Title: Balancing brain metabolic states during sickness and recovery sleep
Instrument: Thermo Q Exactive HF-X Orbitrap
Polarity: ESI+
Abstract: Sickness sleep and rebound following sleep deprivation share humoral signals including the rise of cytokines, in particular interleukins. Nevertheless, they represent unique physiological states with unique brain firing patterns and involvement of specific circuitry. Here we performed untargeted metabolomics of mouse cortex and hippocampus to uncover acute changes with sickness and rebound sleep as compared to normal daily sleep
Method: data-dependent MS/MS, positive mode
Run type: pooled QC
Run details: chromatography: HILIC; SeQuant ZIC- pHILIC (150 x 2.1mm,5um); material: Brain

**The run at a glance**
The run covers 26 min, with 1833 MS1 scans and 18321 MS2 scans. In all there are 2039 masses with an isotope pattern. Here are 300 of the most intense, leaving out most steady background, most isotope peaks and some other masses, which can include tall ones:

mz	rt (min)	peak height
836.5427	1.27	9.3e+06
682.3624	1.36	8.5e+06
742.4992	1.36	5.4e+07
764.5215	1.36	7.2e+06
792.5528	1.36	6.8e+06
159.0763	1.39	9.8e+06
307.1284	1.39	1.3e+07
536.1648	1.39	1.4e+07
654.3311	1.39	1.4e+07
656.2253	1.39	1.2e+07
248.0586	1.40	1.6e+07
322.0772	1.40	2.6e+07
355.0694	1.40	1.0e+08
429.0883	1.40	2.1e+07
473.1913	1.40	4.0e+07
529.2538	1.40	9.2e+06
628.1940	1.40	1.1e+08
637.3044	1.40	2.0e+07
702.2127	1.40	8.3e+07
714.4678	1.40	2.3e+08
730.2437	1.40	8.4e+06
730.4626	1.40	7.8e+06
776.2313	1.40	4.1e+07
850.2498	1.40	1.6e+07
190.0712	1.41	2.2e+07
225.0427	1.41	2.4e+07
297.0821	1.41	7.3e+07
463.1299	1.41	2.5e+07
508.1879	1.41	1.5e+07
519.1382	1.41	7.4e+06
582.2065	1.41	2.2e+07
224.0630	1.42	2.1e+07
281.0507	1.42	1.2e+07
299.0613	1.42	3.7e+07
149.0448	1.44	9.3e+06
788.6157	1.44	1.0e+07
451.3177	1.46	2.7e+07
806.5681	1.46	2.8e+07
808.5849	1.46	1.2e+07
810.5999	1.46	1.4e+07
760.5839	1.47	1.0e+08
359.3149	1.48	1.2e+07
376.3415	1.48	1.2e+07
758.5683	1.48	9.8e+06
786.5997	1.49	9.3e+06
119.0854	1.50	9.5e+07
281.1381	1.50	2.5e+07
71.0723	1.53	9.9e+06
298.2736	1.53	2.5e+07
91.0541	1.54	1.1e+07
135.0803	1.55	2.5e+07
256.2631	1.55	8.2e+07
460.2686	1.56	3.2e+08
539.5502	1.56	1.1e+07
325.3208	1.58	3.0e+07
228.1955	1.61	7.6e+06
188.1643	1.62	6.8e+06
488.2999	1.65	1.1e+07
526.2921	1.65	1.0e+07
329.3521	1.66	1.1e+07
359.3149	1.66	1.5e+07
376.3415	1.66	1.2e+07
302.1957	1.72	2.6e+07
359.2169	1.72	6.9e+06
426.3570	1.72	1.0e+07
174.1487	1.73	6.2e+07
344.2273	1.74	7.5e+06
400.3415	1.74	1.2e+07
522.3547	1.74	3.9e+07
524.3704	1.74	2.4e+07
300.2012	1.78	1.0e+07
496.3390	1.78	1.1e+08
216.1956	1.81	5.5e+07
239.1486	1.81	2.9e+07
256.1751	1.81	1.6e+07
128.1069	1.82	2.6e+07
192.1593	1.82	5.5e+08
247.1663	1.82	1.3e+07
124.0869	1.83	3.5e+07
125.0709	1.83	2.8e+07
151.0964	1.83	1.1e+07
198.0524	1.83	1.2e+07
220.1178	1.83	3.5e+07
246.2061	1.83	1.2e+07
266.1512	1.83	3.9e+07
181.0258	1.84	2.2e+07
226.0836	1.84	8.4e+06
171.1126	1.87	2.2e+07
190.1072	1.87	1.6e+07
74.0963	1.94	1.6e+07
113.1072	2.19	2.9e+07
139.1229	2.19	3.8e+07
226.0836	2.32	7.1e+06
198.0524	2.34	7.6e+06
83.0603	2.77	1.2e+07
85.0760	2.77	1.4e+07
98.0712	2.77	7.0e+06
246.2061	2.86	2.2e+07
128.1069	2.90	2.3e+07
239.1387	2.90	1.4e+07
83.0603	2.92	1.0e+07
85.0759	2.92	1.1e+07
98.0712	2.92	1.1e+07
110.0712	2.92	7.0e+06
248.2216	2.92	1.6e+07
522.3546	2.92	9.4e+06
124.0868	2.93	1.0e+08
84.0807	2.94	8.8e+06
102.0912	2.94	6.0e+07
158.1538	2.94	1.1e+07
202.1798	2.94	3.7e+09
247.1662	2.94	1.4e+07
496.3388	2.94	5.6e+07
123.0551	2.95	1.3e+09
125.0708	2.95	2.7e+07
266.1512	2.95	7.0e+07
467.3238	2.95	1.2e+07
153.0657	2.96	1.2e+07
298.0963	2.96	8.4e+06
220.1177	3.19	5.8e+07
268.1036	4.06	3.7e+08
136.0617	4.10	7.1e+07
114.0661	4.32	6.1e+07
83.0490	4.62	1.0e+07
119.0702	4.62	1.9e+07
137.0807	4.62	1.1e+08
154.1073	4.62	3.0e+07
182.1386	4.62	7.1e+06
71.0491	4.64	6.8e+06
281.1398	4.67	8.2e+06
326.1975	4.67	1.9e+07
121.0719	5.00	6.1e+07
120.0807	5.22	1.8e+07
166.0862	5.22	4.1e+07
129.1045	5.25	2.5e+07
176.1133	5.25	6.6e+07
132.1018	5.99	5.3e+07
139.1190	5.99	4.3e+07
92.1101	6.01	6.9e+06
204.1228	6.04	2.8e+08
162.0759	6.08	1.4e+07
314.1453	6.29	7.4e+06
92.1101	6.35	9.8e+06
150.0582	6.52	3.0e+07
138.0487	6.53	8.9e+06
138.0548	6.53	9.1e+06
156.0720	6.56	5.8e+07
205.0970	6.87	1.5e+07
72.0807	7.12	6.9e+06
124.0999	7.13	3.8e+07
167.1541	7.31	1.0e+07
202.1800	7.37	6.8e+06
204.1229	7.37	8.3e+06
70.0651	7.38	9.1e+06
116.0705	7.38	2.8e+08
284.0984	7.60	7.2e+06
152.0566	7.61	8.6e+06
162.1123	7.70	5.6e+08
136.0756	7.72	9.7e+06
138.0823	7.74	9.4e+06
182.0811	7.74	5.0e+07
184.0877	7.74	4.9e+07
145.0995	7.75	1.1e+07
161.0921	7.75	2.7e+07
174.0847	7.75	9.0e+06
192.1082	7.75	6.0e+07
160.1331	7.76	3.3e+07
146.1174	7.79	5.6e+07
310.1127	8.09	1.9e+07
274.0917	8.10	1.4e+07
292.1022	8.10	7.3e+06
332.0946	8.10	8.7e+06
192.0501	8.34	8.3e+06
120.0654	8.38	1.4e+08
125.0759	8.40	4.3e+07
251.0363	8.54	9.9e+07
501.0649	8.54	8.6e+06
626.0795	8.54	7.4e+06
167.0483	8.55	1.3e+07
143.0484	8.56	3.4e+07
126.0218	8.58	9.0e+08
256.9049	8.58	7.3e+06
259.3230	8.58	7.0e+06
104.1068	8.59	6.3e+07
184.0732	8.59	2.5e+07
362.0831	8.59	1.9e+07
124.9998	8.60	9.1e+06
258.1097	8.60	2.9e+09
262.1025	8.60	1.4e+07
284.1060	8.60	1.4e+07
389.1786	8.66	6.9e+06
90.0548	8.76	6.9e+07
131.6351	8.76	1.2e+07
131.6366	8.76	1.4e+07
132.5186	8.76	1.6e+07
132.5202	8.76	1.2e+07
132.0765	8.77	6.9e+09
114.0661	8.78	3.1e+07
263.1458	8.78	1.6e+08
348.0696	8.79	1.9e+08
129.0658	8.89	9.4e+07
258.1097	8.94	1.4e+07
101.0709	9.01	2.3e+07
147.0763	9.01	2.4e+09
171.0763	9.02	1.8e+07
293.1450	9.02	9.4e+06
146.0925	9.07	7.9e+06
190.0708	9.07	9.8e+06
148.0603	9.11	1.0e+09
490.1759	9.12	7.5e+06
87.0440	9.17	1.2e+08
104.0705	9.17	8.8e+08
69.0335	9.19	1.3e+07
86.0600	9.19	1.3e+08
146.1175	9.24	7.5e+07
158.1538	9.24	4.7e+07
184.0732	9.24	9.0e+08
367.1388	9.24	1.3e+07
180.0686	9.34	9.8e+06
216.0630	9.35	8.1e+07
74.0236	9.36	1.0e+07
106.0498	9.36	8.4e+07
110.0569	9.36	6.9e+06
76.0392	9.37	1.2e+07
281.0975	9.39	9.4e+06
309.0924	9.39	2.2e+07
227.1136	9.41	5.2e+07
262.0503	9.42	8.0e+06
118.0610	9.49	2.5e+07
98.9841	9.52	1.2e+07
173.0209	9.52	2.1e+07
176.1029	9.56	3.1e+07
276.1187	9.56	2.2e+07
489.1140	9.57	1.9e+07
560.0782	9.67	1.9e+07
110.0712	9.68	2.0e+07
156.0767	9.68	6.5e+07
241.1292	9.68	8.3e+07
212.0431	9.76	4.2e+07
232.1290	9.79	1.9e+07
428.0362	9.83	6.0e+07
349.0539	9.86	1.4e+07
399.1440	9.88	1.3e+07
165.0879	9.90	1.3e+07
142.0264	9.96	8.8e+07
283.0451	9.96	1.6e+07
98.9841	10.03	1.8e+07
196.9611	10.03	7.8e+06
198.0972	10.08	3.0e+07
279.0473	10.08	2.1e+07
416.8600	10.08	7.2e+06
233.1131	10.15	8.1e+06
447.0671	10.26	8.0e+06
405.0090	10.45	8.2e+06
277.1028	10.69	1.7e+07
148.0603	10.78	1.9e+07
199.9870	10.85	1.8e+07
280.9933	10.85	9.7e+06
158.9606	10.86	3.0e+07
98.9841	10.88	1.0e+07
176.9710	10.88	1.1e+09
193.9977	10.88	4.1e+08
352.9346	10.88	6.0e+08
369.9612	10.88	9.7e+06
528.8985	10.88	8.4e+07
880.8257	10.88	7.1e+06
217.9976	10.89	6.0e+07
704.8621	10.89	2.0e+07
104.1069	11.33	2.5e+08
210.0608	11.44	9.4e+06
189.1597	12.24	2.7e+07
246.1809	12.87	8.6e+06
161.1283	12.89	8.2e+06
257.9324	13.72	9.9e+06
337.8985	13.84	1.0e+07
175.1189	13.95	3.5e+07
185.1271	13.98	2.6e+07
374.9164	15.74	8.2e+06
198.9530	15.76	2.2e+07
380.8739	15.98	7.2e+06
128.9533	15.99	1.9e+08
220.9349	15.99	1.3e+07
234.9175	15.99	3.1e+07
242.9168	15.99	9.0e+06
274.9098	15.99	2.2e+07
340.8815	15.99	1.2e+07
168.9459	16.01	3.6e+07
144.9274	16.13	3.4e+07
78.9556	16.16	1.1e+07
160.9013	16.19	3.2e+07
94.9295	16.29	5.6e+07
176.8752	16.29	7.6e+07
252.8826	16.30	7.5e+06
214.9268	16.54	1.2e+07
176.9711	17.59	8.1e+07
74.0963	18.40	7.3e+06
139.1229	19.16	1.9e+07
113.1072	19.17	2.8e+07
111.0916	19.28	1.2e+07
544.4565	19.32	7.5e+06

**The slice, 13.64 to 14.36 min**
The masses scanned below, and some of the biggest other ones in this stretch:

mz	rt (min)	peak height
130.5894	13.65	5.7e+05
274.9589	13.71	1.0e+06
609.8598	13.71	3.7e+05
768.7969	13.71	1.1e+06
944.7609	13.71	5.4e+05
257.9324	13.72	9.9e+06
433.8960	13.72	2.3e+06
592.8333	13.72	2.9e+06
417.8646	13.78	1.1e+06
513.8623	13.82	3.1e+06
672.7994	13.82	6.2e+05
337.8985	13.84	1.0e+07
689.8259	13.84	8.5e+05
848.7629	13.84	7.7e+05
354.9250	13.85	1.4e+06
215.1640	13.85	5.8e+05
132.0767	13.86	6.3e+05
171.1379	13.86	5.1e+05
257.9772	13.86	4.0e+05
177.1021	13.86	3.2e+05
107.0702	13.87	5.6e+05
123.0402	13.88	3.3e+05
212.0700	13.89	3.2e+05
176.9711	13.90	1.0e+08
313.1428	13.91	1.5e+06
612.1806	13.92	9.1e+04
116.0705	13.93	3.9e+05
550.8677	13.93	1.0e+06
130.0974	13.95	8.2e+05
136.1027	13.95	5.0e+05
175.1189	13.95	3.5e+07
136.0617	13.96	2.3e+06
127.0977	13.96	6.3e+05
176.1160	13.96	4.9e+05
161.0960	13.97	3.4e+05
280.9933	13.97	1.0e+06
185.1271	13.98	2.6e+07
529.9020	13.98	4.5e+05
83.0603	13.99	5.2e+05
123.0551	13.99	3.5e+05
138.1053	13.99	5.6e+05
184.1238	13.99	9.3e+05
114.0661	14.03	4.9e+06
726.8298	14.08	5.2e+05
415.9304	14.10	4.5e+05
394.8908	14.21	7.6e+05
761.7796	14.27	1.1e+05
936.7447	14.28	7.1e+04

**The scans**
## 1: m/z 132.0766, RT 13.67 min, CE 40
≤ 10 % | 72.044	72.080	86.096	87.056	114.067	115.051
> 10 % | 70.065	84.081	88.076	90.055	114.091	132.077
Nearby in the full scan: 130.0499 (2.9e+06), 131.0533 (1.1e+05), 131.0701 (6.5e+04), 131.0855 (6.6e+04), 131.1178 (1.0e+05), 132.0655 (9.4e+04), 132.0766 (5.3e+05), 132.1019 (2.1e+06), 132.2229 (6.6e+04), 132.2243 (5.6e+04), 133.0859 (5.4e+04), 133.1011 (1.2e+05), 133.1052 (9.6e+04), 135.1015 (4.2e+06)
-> The ion is C4H10N3O2+. The spectrum may be mixed.

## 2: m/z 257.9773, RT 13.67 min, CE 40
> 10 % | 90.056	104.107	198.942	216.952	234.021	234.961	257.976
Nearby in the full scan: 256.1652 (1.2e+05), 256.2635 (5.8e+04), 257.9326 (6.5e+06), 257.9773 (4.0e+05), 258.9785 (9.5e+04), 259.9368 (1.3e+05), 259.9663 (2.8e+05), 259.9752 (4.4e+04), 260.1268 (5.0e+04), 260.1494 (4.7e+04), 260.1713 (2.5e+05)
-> Likely inorganic or metal-containing ion. Estimated probability 0.80. The spectrum may be mixed.

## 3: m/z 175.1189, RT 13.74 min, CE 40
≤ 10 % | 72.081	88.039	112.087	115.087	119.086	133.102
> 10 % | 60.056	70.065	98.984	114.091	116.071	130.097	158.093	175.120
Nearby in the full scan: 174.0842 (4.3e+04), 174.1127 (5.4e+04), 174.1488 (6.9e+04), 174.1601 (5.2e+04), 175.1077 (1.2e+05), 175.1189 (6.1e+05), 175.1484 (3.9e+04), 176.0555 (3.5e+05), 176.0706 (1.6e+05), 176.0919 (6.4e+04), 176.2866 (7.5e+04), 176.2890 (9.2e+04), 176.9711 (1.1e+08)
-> [M+H]+ of Arginine (C6H14N4O2); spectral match. N=C(N)NCCCC(N)C(=O)O Stereochemistry is not determined.
Fragment ions:
  175.120 = C6H15N4O2+ precursor
  158.093 = C6H12N3O2+
  130.097 = C5H12N3O+
  116.071 = C5H10NO2+ (*CCCC(N)C(=O)O)
  112.087 = C5H10N3+
  72.081 = C4H10N+
  70.065 = C4H8N+

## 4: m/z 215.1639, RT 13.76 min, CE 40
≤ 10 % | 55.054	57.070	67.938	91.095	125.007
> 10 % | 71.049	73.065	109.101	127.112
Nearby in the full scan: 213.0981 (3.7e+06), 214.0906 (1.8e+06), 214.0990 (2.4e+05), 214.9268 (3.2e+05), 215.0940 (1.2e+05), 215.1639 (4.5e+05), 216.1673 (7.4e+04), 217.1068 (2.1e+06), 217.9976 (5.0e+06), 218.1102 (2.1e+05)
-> The ion is C12H23O3+. Estimated probability 0.96.
Fragment ions:
  127.112 = C8H15O+
  109.101 = C8H13+
  73.065 = C4H9O+
  71.049 = C4H7O+
  57.070 = C4H9+
  55.054 = C4H7+

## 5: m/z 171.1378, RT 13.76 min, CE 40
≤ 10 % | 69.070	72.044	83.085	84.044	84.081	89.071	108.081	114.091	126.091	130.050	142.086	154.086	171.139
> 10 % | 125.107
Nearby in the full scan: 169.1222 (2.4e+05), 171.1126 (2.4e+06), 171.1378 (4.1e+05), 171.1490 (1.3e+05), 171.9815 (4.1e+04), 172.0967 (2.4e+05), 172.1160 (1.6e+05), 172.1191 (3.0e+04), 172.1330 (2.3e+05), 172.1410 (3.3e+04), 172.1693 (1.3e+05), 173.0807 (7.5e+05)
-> Best ion formula, uncertain: C10H19O2+. The spectrum may be mixed.

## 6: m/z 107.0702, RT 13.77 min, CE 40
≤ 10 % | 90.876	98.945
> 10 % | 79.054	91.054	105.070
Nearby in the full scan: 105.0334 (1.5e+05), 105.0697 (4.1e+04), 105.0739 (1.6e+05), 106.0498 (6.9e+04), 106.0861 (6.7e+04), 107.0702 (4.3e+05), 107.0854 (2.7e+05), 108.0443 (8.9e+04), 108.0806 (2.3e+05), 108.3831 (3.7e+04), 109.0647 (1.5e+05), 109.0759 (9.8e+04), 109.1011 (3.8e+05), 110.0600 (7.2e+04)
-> C4H11O3+; most likely C4H10O3 as [M+H]+. No structure assigned. Some main peaks are unassigned, so the spectrum may be mixed.

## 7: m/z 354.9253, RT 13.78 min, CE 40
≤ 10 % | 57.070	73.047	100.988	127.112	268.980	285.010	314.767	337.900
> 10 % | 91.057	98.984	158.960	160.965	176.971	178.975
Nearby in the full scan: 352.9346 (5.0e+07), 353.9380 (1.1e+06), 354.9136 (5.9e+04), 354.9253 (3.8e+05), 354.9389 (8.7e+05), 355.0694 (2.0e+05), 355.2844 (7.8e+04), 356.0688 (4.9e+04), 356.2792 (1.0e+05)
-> Likely inorganic or metal-containing ion. Estimated probability 0.80. The spectrum may be mixed.

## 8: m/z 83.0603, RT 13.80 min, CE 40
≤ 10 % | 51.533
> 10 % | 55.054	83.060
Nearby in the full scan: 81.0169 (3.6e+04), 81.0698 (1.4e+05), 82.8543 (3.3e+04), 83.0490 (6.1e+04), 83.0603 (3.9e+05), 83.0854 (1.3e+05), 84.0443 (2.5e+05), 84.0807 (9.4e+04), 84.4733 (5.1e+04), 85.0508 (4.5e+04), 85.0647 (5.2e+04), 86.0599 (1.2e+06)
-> The ion is C4H7N2+. A better scan would help confirm this.

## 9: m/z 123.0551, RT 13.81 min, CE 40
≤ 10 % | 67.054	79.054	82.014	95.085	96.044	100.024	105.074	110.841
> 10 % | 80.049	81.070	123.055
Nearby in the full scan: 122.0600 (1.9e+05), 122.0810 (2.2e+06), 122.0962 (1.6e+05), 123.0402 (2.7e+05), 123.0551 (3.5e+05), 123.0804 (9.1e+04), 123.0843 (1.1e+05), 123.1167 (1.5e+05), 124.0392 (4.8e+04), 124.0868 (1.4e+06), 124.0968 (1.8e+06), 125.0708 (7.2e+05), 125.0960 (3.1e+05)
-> The ion is C6H7N2O+. A better scan would help confirm this. The spectrum may be mixed.

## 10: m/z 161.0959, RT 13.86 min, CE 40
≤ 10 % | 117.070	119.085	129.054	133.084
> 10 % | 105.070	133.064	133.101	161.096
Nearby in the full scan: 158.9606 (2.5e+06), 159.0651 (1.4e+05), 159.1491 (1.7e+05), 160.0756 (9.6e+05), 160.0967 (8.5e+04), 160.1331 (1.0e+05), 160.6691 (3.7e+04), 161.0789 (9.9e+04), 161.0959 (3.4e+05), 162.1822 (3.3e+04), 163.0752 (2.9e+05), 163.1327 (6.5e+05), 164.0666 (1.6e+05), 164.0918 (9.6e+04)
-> The ion is C11H13O+. May be an in-source fragment. Estimated probability 1.00.
Fragment ions:
  161.096 = C11H13O+ precursor
  133.101 = C10H13+
  133.064 = C9H9O+
  119.085 = C9H11+
  117.070 = C9H9+
  105.070 = C8H9+

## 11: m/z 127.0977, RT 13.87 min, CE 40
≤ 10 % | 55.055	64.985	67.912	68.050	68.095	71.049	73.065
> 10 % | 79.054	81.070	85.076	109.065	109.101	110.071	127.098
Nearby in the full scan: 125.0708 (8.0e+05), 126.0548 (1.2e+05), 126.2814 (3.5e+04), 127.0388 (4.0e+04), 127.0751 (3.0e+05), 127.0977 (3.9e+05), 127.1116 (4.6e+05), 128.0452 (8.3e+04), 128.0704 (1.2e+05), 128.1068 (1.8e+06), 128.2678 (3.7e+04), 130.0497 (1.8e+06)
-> Best ion formula, uncertain: C5H11N4+. The call may need more than this one scan. Estimated probability 0.84. The spectrum may be mixed.
Ranked candidates for C5H10N4 [M+H]+:
  36% 2-(3-cyanopropyl)guanidine, N#CCCCN=C(N)N
  3% 5,6-dihydro-1H-pyridazine-2-carboximidamide, N=C(N)N1C=CCCN1
  61% other
Fragment ions:
  127.098 = C5H11N4+ precursor
  110.071 = C5H8N3+
  85.076 = C4H9N2+
  68.050 = C4H6N+

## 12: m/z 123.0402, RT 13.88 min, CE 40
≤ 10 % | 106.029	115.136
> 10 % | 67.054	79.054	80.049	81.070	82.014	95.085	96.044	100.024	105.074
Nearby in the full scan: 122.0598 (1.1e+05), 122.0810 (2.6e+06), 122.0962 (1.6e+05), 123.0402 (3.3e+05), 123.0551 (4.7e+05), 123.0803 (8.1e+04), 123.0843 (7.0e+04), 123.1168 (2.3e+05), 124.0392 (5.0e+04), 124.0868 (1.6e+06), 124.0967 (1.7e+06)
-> Fragments with one fitting formula: 67.054 C5H7+. Formula: undetermined. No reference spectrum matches. The spectrum may be mixed.

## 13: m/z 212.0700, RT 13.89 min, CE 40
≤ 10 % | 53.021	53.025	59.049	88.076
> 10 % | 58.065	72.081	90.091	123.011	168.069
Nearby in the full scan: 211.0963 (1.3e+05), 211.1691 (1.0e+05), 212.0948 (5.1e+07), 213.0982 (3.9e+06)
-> Fragments with one fitting formula: 90.091 C4H12NO+, 88.076 C4H10NO+, 72.081 C4H10N+, 59.049 C3H7O+, 58.065 C3H8N+. Formula: undetermined. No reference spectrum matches. The spectrum may be mixed.

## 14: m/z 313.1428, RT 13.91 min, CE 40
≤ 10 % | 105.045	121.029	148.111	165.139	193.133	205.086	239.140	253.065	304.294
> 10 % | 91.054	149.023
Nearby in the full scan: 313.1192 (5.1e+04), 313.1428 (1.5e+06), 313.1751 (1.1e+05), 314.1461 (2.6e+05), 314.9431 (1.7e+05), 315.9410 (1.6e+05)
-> [M+H]+ of C19H20O4; probably Benzyl butyl phthalate, CCCCOC(=O)c1ccccc1C(=O)OCc1ccccc1 or a near isomer. Estimated probability 0.86. Class: Benzene and substituted derivatives.
Fragment ions:
  149.023 = C8H5O3+
  91.054 = C7H7+

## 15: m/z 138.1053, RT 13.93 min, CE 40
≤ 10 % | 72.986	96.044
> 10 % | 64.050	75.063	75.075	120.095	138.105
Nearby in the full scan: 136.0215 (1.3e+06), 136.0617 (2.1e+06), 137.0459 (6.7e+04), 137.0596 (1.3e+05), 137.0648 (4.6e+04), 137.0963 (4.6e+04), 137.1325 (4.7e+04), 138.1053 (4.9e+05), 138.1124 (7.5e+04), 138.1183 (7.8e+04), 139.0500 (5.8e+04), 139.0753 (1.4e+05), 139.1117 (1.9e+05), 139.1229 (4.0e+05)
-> Neutral losses: H2O to 120.095. Formula: undetermined. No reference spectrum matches.

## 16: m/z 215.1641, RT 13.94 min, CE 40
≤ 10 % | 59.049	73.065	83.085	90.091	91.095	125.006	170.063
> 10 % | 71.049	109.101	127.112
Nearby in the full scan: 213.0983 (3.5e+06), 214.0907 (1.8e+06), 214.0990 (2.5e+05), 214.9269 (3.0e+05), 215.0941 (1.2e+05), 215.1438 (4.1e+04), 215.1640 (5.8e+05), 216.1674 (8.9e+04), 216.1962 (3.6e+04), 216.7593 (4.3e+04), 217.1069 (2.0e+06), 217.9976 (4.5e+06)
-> C12H23O3+; most likely C12H22O3 as [M+H]+. No structure assigned. Estimated probability 0.75.
Fragment ions:
  127.112 = C8H15O+
  109.101 = C8H13+
  83.085 = C6H11+
  73.065 = C4H9O+
  71.049 = C4H7O+
  59.049 = C3H7O+

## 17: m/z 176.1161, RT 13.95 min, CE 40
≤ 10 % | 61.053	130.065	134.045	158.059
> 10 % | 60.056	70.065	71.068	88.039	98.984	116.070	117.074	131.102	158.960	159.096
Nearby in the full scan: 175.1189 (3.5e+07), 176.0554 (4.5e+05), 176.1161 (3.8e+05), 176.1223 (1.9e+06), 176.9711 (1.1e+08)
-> Fragments with one fitting formula: 116.070 C5H10NO2+, 70.065 C4H8N+. Commonly read as 70.065 (proline immonium), though other structures fit. Formula: undetermined. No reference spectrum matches. The spectrum may be mixed.

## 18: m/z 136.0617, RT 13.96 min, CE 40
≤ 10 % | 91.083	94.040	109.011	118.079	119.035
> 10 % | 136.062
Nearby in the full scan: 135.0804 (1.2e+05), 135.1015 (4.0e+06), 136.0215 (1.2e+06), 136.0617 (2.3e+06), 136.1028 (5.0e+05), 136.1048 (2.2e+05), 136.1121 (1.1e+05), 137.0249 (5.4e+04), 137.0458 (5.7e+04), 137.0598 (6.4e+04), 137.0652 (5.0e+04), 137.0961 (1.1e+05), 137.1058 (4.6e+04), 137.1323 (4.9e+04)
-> The ion is C5H6N5+.

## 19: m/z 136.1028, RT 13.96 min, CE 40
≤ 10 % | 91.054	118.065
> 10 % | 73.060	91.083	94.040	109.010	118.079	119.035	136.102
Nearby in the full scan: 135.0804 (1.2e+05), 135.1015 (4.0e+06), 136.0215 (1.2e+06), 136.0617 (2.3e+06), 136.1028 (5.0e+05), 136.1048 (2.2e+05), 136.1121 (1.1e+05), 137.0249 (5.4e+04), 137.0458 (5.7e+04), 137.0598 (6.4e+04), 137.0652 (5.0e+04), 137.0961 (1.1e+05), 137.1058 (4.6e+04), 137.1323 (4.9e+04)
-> Formula: undetermined. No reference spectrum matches. The spectrum may be mixed.

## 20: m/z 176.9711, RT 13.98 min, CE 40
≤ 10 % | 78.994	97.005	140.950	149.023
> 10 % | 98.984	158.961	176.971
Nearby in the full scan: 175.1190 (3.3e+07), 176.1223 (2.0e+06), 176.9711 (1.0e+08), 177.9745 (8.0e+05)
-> Tentatively Medronic acid, O=P(O)(O)CP(=O)(O)O (CH6O6P2, [M+H]+). Estimated probability 0.51. Class: Organic phosphonic acids and derivatives.
Ranked candidates for CH6O6P2 [M+H]+:
  51% Medronic acid, O=P(O)(O)CP(=O)(O)O
  49% other
Fragment ions:
  176.971 = CH7O6P2+ precursor
  158.961 = CH5O5P2+

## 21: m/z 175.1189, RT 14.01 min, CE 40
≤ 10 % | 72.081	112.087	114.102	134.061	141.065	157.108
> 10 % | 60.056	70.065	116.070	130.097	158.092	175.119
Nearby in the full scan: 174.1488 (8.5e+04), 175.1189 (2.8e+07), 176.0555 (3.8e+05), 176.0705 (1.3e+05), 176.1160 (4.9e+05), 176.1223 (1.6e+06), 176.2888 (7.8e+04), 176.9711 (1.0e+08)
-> Neutral formula C6H14N4O2 ([M+H]+); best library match Arginine, SMILES N=C(N)NCCCC(N)C(=O)O. No standard was run, so an isomer is possible.
Fragment ions:
  175.119 = C6H15N4O2+ precursor
  158.092 = C6H12N3O2+
  157.108 = C6H13N4O+
  130.097 = C5H12N3O+
  116.070 = C5H10NO2+ (*CCCC(N)C(=O)O)
  114.102 = C5H12N3+
  112.087 = C5H10N3+
  72.081 = C4H10N+
  70.065 = C4H8N+

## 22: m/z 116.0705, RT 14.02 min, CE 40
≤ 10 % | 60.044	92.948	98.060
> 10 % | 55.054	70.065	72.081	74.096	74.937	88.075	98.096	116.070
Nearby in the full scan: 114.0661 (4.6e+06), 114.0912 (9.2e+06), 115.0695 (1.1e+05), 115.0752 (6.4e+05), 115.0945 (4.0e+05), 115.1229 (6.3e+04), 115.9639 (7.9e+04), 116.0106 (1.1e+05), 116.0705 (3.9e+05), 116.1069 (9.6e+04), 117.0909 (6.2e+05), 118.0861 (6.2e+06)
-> The ion is C5H10NO2+. Estimated probability 1.00. Class: Carboxylic acids and derivatives. May be an in-source fragment.
Fragment ions:
  116.070 = C5H10NO2+ precursor
  98.060 = C5H8NO+
  88.075 = C4H10NO+
  72.081 = C4H10N+
  70.065 = C4H8N+
  60.044 = C2H6NO+
  55.054 = C4H7+

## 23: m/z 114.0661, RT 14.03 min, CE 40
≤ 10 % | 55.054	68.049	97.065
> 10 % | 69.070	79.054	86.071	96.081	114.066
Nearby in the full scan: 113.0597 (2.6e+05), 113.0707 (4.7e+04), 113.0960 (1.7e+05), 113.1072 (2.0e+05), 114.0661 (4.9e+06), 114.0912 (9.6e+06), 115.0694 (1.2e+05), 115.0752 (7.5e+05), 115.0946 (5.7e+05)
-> The ion is C4H8N3O+. Another ion of the same compound would help confirm this. The spectrum may be mixed.

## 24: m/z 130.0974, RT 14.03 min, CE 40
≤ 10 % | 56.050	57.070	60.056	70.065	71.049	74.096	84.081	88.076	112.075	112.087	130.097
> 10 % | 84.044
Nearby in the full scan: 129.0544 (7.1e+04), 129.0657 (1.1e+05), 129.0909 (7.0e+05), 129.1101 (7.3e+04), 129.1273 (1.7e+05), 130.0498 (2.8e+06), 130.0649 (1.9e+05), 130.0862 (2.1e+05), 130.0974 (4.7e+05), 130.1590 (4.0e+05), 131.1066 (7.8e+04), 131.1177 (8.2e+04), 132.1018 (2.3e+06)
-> This mass peaks at the same time as that of scan 3, whose fragments include this mass, so it may be a piece formed before the scan. Going by this scan only: The ion is C5H12N3O+. May be an in-source fragment. Estimated probability 1.00.
Fragment ions:
  130.097 = C5H12N3O+ precursor
  84.044 = C4H6NO+
  70.065 = C4H8N+

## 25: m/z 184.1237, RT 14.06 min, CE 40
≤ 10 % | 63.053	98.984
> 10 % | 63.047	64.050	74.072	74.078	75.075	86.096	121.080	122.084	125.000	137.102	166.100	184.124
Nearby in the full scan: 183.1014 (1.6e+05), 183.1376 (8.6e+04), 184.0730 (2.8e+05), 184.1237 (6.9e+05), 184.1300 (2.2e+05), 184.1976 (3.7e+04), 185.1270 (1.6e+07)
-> Formula: undetermined. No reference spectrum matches.

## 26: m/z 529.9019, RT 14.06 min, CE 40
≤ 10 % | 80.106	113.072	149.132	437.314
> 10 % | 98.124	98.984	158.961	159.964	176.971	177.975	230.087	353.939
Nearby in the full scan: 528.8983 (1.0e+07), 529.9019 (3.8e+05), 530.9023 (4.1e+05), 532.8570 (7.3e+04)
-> Likely inorganic or metal-containing ion. Estimated probability 0.80.

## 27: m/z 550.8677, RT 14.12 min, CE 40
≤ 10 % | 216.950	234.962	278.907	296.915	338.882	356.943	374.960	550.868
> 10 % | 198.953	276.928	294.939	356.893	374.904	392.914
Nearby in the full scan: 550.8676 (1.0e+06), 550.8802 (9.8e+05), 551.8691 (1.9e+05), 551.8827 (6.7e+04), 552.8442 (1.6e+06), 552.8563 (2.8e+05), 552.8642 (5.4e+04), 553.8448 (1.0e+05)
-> Likely inorganic or metal-containing ion. Estimated probability 0.80.

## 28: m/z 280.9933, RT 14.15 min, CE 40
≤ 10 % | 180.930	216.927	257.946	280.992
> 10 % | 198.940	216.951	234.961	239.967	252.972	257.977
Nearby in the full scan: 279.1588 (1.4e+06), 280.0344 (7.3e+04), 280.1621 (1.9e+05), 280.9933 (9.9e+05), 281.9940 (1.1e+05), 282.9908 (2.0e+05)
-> Likely inorganic or metal-containing ion. Estimated probability 0.80.

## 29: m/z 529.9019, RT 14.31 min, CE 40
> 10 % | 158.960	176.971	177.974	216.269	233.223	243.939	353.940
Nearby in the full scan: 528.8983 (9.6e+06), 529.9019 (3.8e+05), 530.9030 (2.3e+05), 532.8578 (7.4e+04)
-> Likely inorganic or metal-containing ion. Estimated probability 0.80.

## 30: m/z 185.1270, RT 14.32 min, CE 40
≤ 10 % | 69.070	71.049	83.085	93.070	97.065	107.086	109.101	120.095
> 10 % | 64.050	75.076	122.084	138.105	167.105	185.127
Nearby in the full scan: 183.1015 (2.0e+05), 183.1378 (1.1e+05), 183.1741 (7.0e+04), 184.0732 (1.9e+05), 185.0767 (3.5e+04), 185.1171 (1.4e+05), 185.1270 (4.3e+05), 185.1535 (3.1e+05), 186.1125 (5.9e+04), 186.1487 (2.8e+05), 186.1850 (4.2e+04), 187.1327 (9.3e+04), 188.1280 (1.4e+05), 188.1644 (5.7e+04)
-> Fragments with one fitting formula: 109.101 C8H13+, 107.086 C8H11+, 97.065 C6H9O+, 93.070 C7H9+, 83.085 C6H11+, 71.049 C4H7O+, 69.070 C5H9+. Formula: undetermined. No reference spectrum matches. The spectrum may be mixed.

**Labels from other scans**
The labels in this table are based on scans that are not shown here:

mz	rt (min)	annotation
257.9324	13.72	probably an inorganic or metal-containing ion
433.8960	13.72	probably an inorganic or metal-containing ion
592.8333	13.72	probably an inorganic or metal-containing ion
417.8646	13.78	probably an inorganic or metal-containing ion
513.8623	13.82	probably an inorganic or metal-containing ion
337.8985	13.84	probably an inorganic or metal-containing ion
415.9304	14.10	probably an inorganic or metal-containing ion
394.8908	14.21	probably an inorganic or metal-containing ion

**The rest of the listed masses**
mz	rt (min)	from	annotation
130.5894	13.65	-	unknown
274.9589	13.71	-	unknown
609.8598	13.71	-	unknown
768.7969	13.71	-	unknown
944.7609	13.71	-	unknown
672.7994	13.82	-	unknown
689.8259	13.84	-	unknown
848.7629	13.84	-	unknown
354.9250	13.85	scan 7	probably an inorganic or metal-containing ion
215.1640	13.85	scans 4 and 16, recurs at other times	probably C12H22O3 [M+H]+ (perhaps background, or a peak's tail)
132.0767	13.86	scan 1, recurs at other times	probably C4H10N3O2+ (the spectrum may be mixed) (perhaps background, or a peak's tail)
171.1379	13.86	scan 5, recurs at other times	tentatively C10H19O2+ (the spectrum may be mixed) (perhaps background, or a peak's tail)
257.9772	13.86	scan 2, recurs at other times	probably an inorganic or metal-containing ion (perhaps background, or a peak's tail)
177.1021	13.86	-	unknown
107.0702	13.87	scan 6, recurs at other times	probably C4H10O3 [M+H]+ (the spectrum may be mixed) (perhaps background, or a peak's tail)
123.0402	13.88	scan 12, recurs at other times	unknown (perhaps background, or a peak's tail)
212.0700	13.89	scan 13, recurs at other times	unknown (perhaps background, or a peak's tail)
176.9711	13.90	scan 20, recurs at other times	tentatively Medronic acid, CH6O6P2 [M+H]+ (perhaps background, or a peak's tail)
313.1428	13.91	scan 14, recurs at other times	likely Benzyl butyl phthalate or an isomer, C19H20O4 [M+H]+, usually a lab contaminant (perhaps background, or a peak's tail)
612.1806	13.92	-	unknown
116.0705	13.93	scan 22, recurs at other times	C5H10NO2+ (perhaps background, or a peak's tail)
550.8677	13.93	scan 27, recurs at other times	probably an inorganic or metal-containing ion (perhaps background, or a peak's tail)
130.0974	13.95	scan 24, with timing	C5H12N3O+, probably an in-source fragment of the molecule that gives 175.1189 (putatively Arginine)
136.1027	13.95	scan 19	unknown
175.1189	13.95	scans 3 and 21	putatively Arginine, C6H14N4O2 [M+H]+
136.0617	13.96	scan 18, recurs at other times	probably C5H6N5+ (perhaps background, or a peak's tail)
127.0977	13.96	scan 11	tentatively C5H11N4+ (the spectrum may be mixed)
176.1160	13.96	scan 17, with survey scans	probably an isotope peak of 175.1189
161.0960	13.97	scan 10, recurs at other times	C11H13O+ (perhaps background, or a peak's tail)
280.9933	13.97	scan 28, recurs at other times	probably an inorganic or metal-containing ion (perhaps background, or a peak's tail)
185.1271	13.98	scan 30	unknown
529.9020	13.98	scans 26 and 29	probably an inorganic or metal-containing ion
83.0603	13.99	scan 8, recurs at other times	probably C4H7N2+ (perhaps background, or a peak's tail)
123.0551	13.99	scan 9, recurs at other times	probably C6H7N2O+ (the spectrum may be mixed) (perhaps background, or a peak's tail)
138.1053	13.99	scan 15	unknown
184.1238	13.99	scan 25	unknown
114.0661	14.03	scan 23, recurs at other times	probably C4H8N3O+ (the spectrum may be mixed) (perhaps background, or a peak's tail)
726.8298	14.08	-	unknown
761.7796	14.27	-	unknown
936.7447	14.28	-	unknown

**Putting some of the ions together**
- At 13.95 min, 2 masses probably come from one molecule, putatively Arginine (C6H14N4O2): 175.1189 [M+H]+ and 130.0974 fragment.